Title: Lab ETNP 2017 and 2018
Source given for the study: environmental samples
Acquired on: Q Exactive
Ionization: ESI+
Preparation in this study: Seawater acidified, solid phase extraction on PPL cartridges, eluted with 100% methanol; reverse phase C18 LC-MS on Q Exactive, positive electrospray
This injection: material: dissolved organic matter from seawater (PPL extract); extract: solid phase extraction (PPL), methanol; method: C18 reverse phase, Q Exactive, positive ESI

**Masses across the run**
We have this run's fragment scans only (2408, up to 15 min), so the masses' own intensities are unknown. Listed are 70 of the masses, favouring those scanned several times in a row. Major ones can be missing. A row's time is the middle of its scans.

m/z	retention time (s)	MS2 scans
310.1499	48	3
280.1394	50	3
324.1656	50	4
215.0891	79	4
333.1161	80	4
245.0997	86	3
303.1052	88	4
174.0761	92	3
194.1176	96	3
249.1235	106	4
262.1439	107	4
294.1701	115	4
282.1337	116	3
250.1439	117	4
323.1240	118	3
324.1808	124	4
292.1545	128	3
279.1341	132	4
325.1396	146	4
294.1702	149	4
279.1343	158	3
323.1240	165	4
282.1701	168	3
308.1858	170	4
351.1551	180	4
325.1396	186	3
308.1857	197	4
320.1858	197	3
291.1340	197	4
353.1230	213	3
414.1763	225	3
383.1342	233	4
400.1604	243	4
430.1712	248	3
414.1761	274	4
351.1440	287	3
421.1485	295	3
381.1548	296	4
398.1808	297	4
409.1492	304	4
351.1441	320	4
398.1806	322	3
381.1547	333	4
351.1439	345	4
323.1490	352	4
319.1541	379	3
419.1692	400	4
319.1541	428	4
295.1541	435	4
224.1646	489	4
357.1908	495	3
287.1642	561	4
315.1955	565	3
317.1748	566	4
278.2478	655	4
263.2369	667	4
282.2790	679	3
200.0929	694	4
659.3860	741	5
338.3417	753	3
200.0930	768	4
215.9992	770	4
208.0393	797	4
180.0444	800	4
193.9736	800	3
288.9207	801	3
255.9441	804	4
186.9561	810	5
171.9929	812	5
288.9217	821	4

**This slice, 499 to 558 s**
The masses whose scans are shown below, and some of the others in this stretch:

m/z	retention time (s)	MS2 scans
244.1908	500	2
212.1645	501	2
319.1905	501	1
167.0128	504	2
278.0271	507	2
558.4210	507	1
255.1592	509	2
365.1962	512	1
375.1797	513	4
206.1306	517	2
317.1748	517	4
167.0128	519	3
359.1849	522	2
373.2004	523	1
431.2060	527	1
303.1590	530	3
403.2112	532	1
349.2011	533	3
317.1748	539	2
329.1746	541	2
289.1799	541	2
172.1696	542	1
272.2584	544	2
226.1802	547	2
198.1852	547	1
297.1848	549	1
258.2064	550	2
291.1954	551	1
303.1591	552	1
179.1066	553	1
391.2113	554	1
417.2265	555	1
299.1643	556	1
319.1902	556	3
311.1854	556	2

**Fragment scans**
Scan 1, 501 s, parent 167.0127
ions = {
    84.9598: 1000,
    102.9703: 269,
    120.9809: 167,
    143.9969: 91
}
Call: Reads as inorganic or metal-containing ion. (p = 0.80)

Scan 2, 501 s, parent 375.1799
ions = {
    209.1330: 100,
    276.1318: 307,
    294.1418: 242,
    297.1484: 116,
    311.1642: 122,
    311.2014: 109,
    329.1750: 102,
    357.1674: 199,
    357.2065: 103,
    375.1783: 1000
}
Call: Tentative composition C21H27O6+. (p = 0.82).
Fragment ions:
375.1783 C21H27O6+ precursor
329.1750 C20H25O4+ (CH2O2 lost)
311.1642 C20H23O3+ (CH2O2 + H2O lost)
297.1484 C19H21O3+ (C2H6O3 lost)
209.1330 C16H17+

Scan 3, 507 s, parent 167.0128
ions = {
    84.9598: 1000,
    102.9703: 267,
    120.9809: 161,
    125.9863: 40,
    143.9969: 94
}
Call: Reads as inorganic or metal-containing ion. (p = 0.80)

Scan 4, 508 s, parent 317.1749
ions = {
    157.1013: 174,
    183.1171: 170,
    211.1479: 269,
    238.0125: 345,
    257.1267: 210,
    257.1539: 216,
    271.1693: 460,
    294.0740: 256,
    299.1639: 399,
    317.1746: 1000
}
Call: Ion C19H25O4+, likely [M+H]+ of C19H24O4; structure open. (p = 0.73).
Fragment ions:
317.1746 C19H25O4+ precursor
299.1639 C19H23O3+ (H2O lost)
271.1693 C18H23O2+ (CH2O2 lost)
257.1539 C17H21O2+ (C2H4O2 lost)
211.1479 C16H19+
183.1171 C14H15+
157.1013 C12H13+

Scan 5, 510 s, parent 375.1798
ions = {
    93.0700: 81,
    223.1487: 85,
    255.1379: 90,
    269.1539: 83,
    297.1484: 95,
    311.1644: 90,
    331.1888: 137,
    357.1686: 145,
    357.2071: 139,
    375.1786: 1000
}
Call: Tentative composition C21H27O6+. (p = 0.75).
Fragment ions:
375.1786 C21H27O6+ precursor
311.1644 C20H23O3+ (CH2O2 + H2O lost)
297.1484 C19H21O3+ (C2H6O3 lost)
269.1539 C18H21O2+
255.1379 C17H19O2+
223.1487 C17H19+
93.0700 C7H9+

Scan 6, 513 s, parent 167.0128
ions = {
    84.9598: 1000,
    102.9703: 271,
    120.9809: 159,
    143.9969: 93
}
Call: Reads as inorganic or metal-containing ion. (p = 0.80)

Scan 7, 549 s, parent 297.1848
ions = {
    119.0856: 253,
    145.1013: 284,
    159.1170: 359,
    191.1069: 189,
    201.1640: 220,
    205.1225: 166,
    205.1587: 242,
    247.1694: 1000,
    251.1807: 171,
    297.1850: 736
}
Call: Ion formula C20H25O2+; adduct and structure open. (p = 1.00).
Fragment ions:
297.1850 C20H25O2+ precursor
247.1694 C16H23O2+ (C4H2 lost)
205.1587 C14H21O+ (C6H4O lost)
205.1225 C13H17O2+ (C7H8 lost)
201.1640 C15H21+ (C5H4O2 lost)
191.1069 C12H15O2+
159.1170 C12H15+
145.1013 C11H13+
119.0856 C9H11+

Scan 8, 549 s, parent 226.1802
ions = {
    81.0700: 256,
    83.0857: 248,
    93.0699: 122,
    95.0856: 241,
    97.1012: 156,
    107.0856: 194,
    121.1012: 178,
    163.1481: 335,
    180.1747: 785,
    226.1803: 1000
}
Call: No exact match. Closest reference: Brassylic acid, O=C(O)CCCCCCCCCCCC(=O)O ([M+H-H2O]+ 227.1642), shifted by -0.9840 (+HN -O). Ion formula C13H24NO2+. Most simply O replaced by NH (such as acid to amide), position undetermined. The scaffold is a hypothesis.
Fragment ions:
226.1803 C13H24NO2+ precursor
180.1747 C12H22N+ (CH2O2 lost)
163.1481 C12H19+ (CH5NO2 lost)
121.1012 C9H13+
107.0856 C8H11+
97.1012 C7H13+
95.0856 C7H11+
93.0699 C7H9+
83.0857 C6H11+
81.0700 C6H9+

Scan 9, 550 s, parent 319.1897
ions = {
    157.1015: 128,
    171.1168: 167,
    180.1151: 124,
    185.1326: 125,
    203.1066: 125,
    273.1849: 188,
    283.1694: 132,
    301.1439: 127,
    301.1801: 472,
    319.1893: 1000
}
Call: Ion formula C19H27O4+; adduct and structure open. (p = 1.00).
Fragment ions:
319.1893 C19H27O4+ precursor
301.1801 C19H25O3+ (H2O lost)
283.1694 C19H23O2+ (2 H2O lost)
273.1849 C18H25O2+ (CH2O2 lost)
203.1066 C13H15O2+
185.1326 C14H17+
180.1151 C11H16O2+•
171.1168 C13H15+
157.1015 C12H13+

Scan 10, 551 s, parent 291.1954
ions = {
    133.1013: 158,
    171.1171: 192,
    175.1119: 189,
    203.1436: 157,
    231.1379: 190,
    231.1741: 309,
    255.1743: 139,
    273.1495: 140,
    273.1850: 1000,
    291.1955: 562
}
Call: Ion C18H27O3+, likely [M+H]+ of C18H26O3; structure open. (p = 0.96).
Fragment ions:
291.1955 C18H27O3+ precursor
273.1850 C18H25O2+ (H2O lost)
255.1743 C18H23O+ (2 H2O lost)
231.1741 C16H23O+ (C2H4O2 lost)
231.1379 C15H19O2+ (C3H8O lost)
203.1436 C14H19O+ (C4H8O2 lost)
175.1119 C12H15O+
171.1171 C13H15+
133.1013 C10H13+

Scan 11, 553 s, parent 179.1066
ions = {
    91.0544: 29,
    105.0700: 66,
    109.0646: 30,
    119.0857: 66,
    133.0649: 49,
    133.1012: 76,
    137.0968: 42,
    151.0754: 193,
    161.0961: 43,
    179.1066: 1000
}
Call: Ion formula C11H15O2+; adduct and structure open. (p = 1.00).
Fragment ions:
179.1066 C11H15O2+ precursor
161.0961 C11H13O+ (H2O lost)
151.0754 C9H11O2+ (C2H4 lost)
137.0968 C9H13O+ (C2H2O lost)
133.1012 C10H13+ (CH2O2 lost)
133.0649 C9H9O+ (C2H6O lost)
119.0857 C9H11+ (C2H4O2 lost)
109.0646 C7H9O+ (C4H6O lost)
105.0700 C8H9+ (C3H6O2 lost)
91.0544 C7H7+ (C4H8O2 lost)

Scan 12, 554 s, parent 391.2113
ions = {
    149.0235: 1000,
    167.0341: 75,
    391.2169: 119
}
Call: Ion formula C22H31O6+; adduct and structure open. (p = 1.00).
Fragment ions:
167.0341 C8H7O4+
149.0235 C8H5O3+

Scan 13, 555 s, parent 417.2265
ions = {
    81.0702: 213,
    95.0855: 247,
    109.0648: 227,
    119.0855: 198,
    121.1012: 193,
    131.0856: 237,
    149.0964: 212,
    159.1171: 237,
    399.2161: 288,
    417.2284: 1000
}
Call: Tentative composition C24H33O6+. (p = 0.81).
Fragment ions:
417.2284 C24H33O6+ precursor
399.2161 C24H31O5+ (H2O lost)
159.1171 C12H15+
149.0964 C10H13O+
131.0856 C10H11+
121.1012 C9H13+
119.0855 C9H11+
109.0648 C7H9O+
95.0855 C7H11+
81.0702 C6H9+

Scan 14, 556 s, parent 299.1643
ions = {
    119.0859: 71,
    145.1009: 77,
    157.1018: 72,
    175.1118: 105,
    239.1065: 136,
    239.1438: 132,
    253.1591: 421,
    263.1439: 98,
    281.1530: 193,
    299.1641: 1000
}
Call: Ion formula C19H23O3+; adduct and structure open. (p = 1.00).
Fragment ions:
299.1641 C19H23O3+ precursor
281.1530 C19H21O2+ (H2O lost)
263.1439 C19H19O+ (2 H2O lost)
253.1591 C18H21O+ (CH2O2 lost)
239.1438 C17H19O+ (C2H4O2 lost)
239.1065 C16H15O2+ (C3H8O lost)
175.1118 C12H15O+
157.1018 C12H13+
145.1009 C11H13+
119.0859 C9H11+

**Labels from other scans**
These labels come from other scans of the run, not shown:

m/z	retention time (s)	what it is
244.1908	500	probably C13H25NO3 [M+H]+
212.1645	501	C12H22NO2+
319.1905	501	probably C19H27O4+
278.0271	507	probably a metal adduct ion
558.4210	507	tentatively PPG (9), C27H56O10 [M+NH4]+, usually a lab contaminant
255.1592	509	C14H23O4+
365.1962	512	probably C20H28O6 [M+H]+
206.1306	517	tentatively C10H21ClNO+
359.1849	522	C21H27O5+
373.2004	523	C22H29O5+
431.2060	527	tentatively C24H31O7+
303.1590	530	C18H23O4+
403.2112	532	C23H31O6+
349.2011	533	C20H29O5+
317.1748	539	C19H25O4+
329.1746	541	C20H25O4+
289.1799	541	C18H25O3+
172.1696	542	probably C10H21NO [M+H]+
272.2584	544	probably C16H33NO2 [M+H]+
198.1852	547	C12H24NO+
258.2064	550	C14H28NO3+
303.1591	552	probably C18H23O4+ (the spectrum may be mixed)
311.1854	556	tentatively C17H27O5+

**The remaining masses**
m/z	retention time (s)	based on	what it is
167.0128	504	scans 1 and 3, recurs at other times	probably an inorganic or metal-containing ion (perhaps background, or a peak's tail)
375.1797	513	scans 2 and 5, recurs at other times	tentatively C21H27O6+ (perhaps background, or a peak's tail)
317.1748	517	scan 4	probably C19H24O4 [M+H]+
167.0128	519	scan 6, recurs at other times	probably an inorganic or metal-containing ion (perhaps background, or a peak's tail)
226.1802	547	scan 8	C13H24NO2+
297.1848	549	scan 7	C20H25O2+
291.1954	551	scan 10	probably C18H26O3 [M+H]+
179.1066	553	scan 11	C11H15O2+
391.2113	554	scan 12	C22H31O6+
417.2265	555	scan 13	tentatively C24H33O6+
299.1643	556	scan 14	C19H23O3+
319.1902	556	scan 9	C19H27O4+